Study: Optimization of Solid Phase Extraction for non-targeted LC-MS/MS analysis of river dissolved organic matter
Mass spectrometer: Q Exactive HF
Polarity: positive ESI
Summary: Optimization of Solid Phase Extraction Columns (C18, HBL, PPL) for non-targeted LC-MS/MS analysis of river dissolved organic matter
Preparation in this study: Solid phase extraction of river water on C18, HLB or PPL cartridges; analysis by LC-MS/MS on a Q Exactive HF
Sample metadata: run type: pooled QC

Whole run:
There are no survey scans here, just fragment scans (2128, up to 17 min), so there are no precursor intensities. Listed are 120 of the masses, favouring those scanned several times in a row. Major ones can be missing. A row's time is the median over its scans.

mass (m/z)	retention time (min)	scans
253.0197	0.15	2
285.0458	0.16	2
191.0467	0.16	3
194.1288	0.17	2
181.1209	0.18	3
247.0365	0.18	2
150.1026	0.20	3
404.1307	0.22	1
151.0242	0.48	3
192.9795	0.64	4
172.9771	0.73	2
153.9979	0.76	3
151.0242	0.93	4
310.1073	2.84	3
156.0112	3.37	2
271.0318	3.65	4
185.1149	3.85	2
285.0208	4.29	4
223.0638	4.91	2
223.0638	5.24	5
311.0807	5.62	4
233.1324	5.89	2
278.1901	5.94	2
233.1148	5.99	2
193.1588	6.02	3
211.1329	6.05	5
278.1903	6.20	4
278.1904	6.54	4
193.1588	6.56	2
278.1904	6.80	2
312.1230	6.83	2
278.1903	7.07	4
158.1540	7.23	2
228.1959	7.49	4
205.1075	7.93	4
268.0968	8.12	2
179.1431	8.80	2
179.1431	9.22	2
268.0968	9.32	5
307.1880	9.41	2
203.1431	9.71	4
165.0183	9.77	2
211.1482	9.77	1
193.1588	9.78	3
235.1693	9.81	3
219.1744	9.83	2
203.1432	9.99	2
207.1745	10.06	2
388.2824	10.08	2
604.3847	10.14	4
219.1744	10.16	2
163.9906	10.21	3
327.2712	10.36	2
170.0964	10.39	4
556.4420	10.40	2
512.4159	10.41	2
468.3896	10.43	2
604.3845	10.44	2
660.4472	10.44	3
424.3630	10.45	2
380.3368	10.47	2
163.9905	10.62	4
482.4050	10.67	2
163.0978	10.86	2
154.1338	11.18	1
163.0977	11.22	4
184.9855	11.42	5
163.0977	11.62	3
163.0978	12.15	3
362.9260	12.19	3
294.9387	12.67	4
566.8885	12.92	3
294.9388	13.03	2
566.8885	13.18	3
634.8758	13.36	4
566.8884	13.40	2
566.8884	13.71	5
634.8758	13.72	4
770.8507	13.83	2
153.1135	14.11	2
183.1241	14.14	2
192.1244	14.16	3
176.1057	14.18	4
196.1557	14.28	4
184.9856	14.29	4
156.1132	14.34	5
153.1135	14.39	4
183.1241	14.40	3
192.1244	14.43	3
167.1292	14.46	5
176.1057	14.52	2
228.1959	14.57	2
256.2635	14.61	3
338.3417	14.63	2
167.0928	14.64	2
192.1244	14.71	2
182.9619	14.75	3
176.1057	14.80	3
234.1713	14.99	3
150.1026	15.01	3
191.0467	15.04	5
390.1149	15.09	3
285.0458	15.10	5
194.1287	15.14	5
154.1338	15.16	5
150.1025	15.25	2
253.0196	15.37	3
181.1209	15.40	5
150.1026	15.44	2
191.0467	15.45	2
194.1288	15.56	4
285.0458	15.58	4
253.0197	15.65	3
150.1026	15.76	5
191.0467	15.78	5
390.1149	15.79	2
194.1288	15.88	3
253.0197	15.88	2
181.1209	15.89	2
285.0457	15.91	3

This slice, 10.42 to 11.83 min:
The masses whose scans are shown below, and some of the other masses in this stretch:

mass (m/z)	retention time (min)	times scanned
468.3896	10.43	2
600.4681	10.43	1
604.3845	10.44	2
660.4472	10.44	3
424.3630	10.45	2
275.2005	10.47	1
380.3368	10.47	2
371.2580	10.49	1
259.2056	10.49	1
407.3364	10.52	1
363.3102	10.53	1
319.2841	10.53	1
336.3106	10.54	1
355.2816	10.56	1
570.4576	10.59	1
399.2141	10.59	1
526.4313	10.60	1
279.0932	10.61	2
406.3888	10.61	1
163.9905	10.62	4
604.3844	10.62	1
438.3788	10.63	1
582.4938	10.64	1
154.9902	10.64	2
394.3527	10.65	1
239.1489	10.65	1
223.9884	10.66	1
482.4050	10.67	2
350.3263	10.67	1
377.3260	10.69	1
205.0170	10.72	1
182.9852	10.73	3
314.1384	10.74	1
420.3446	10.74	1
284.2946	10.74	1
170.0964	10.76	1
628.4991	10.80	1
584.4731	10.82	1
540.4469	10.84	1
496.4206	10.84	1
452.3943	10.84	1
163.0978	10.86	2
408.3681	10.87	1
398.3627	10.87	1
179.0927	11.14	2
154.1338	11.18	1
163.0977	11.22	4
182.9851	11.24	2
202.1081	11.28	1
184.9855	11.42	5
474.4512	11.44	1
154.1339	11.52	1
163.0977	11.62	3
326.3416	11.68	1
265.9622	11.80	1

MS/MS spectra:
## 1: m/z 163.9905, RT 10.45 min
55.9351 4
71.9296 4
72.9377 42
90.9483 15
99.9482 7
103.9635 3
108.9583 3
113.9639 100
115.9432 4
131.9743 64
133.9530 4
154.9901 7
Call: Likely inorganic or metal-containing ion.

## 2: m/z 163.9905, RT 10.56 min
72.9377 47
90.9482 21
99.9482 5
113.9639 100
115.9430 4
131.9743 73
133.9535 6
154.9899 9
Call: Likely inorganic or metal-containing ion.

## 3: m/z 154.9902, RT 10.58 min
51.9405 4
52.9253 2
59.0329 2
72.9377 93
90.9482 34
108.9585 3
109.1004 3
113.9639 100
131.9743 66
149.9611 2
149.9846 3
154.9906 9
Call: Likely inorganic or metal-containing ion.

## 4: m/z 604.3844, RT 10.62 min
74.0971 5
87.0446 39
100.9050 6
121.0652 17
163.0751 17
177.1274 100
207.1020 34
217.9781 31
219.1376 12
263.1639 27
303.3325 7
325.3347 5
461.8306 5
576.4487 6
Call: Likely Cc1cc(CCC(=O)OCCOCCOCCOC(=O)CCc2cc(C)c(O)c(C(C)(C)C)c2)cc(C(C)(C)C)c1O (C34H50O8, [M+NH4]+). Likely class: Benzene and substituted derivatives.
Possible structures for C34H50O8 [M+NH4]+ (probability): Cc1cc(CCC(=O)OCCOCCOCCOC(=O)CCc2cc(C)c(O)c(C(C)(C)C)c2)cc(C(C)(C)C)c1O, p=82%; something else, p=18%

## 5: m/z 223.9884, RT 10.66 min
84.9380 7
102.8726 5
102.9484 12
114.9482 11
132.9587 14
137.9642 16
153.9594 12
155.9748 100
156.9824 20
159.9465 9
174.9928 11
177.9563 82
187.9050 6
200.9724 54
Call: Likely inorganic or metal-containing ion.

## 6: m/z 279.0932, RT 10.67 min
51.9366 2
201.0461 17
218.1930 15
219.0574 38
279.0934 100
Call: Neutral losses: C6H6 to 201.0461. Ion formula probably C18H16OP+.

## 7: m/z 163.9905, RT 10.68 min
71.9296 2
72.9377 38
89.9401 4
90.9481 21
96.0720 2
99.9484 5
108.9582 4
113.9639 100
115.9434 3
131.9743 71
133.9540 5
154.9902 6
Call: Likely inorganic or metal-containing ion.

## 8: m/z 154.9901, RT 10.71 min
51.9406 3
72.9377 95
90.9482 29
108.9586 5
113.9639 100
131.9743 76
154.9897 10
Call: Likely inorganic or metal-containing ion.

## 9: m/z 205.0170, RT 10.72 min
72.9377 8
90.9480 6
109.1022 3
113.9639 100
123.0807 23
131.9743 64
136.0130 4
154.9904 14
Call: Likely inorganic or metal-containing ion.

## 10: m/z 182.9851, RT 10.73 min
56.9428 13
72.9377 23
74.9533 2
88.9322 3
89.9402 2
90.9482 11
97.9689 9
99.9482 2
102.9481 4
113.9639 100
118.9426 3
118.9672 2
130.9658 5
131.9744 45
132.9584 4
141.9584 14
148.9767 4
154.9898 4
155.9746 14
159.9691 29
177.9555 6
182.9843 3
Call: Likely inorganic or metal-containing ion.

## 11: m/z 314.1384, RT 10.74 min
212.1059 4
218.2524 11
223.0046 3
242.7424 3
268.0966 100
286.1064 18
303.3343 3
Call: Neutral losses: C2H6O to 268.0966. Likely Coumarin 314, CCOC(=O)c1cc2cc3c4c(c2oc1=O)CCCN4CCC3 (C18H19NO4, [M+H]+). A better scan would help confirm this.
Possible structures for C18H19NO4 [M+H]+ (probability): Coumarin 314, CCOC(=O)c1cc2cc3c4c(c2oc1=O)CCCN4CCC3, p=85%; something else, p=15%

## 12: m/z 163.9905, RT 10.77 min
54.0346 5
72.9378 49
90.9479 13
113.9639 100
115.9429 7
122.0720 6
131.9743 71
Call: Likely inorganic or metal-containing ion.

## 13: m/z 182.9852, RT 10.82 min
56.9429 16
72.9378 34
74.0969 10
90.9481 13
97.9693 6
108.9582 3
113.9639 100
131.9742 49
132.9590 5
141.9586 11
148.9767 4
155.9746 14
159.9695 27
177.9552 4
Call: Likely inorganic or metal-containing ion.

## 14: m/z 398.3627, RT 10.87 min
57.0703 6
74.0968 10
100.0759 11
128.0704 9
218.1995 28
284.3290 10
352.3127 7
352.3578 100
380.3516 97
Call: Neutral losses: CH2O2 to 352.3578. Fragment formulas: 352.3578 C23H46NO+, 100.0759 C5H10NO+. C24H48NO3+; most likely C24H47NO3 as [M+H]+. No structure assigned.

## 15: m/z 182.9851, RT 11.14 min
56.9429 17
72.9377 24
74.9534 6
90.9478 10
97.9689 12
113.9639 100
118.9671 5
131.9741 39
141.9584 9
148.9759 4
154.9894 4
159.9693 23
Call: Likely inorganic or metal-containing ion.

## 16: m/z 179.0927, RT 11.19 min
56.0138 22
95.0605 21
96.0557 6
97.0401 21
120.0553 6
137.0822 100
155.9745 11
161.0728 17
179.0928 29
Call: Neutral losses: C2H2O to 137.0822. Fragments: 137.0822 C6H9N4+, 97.0401 C4H5N2O+, 95.0605 C5H7N2+, 56.0138 C2H2NO+. Ion formula probably C8H11N4O+.

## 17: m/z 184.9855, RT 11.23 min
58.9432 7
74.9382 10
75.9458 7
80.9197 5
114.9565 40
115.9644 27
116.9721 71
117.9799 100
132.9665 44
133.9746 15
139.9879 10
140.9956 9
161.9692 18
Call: Likely inorganic or metal-containing ion.

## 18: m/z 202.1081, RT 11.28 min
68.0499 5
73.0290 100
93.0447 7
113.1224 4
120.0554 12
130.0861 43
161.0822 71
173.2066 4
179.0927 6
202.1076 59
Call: Unknown.

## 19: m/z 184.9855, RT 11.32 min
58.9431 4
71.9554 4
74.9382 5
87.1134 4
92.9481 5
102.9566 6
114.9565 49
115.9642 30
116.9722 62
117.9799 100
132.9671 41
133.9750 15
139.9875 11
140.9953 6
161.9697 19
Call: Likely inorganic or metal-containing ion.

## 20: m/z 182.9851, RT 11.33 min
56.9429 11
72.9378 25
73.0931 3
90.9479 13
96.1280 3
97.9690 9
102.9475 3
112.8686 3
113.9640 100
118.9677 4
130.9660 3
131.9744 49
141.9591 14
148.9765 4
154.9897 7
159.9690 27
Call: Likely inorganic or metal-containing ion.

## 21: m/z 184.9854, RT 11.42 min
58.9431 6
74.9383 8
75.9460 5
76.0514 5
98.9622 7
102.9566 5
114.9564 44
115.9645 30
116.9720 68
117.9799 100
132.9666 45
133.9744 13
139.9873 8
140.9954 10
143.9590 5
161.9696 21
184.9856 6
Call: Likely inorganic or metal-containing ion.

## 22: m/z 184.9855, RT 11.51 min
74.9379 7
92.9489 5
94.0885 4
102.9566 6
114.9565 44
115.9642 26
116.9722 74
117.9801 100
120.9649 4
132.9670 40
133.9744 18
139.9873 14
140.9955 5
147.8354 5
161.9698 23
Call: Likely inorganic or metal-containing ion.

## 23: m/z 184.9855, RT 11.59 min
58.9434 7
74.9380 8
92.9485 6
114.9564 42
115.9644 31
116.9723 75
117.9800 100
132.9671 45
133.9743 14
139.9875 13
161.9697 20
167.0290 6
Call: Likely inorganic or metal-containing ion.

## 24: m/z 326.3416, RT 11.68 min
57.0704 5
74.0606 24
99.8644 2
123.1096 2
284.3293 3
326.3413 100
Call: Assigned ions: 74.0606 C3H8NO+, 57.0704 C4H9+. Ion formula probably C21H44NO+.

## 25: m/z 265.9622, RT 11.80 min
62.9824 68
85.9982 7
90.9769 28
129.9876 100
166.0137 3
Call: Likely inorganic or metal-containing ion.

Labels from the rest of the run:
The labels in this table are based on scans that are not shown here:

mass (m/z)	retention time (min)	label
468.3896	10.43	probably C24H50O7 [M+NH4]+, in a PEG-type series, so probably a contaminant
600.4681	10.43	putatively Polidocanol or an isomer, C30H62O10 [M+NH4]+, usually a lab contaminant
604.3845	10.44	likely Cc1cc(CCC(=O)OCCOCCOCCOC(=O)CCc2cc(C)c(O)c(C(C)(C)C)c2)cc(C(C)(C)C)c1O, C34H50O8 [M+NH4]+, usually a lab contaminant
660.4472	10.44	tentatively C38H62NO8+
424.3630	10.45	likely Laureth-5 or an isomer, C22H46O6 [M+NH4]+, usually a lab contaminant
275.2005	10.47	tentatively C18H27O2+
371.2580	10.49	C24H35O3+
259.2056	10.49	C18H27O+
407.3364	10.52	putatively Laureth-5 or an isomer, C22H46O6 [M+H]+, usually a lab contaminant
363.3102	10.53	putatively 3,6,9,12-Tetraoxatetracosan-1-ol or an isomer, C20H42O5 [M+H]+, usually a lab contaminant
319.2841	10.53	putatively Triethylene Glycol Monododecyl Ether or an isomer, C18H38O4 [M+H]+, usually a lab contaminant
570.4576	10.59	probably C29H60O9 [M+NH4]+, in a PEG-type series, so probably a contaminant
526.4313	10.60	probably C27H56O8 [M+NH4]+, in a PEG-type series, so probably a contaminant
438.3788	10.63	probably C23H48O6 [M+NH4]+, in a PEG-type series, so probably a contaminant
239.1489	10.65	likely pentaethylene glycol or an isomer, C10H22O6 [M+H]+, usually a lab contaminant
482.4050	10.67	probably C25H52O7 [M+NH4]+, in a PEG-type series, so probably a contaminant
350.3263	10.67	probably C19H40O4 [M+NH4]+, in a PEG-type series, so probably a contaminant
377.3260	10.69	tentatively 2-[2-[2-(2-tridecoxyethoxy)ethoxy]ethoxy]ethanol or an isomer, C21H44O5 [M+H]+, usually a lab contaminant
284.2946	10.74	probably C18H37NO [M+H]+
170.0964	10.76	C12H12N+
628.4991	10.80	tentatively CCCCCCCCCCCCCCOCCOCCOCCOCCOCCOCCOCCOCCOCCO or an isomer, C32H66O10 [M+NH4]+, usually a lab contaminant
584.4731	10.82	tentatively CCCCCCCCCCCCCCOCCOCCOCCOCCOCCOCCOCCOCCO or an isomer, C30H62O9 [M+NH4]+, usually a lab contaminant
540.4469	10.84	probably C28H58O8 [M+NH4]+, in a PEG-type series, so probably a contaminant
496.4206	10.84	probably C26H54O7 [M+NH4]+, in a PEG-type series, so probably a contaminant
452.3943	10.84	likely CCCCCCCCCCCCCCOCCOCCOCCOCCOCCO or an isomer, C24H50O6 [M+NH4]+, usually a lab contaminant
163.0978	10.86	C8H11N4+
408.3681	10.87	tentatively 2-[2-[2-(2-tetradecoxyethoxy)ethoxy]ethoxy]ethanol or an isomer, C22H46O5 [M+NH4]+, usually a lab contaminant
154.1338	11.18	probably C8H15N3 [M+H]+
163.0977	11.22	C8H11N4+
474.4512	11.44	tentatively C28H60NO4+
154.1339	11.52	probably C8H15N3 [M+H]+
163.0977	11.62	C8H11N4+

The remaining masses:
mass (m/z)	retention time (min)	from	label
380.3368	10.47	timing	probably [M+NH4]+ of the molecule that gives 363.3102 (putatively 3,6,9,12-Tetraoxatetracosan-1-ol or an isomer), usually a lab contaminant
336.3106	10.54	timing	probably [M+NH4]+ of the molecule that gives 319.2841 (putatively Triethylene Glycol Monododecyl Ether or an isomer), usually a lab contaminant
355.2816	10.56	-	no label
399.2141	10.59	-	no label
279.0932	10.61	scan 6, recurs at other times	tentatively C18H16OP+ (perhaps background, or a peak's tail)
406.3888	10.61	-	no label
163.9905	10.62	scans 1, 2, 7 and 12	probably an inorganic or metal-containing ion
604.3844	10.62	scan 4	likely Cc1cc(CCC(=O)OCCOCCOCCOC(=O)CCc2cc(C)c(O)c(C(C)(C)C)c2)cc(C(C)(C)C)c1O, C34H50O8 [M+NH4]+, usually a lab contaminant
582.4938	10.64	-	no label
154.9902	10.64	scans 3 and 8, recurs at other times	probably an inorganic or metal-containing ion (perhaps background, or a peak's tail)
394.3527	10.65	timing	probably [M+NH4]+ of the molecule that gives 377.3260 (C21H44O5), usually a lab contaminant
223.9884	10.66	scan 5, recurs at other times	probably an inorganic or metal-containing ion (perhaps background, or a peak's tail)
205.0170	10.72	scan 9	probably an inorganic or metal-containing ion
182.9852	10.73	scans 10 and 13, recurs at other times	probably an inorganic or metal-containing ion (perhaps background, or a peak's tail)
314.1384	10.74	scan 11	likely Coumarin 314, C18H19NO4 [M+H]+, usually a lab contaminant
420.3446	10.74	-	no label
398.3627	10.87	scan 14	probably C24H47NO3 [M+H]+
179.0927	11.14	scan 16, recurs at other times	tentatively C8H11N4O+ (perhaps background, or a peak's tail)
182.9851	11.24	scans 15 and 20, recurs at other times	probably an inorganic or metal-containing ion (perhaps background, or a peak's tail)
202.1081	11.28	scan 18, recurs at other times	no label (perhaps background, or a peak's tail)
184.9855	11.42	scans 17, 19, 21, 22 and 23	probably an inorganic or metal-containing ion
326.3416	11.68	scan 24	tentatively C21H44NO+
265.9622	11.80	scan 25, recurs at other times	probably an inorganic or metal-containing ion (perhaps background, or a peak's tail)

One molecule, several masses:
- At 10.53 min, 2 masses probably come from one molecule, putatively 3,6,9,12-Tetraoxatetracosan-1-ol or an isomer (C20H42O5), usually a lab contaminant: 363.3102 [M+H]+ and 380.3368 [M+NH4]+.
- At 10.53 min, 2 masses probably come from one molecule, putatively Triethylene Glycol Monododecyl Ether or an isomer (C18H38O4), usually a lab contaminant: 319.2841 [M+H]+ and 336.3106 [M+NH4]+.
- At 10.69 min, 2 masses probably come from one molecule, tentatively 2-[2-[2-(2-tridecoxyethoxy)ethoxy]ethoxy]ethanol or an isomer (C21H44O5), usually a lab contaminant: 377.3260 [M+H]+ and 394.3527 [M+NH4]+.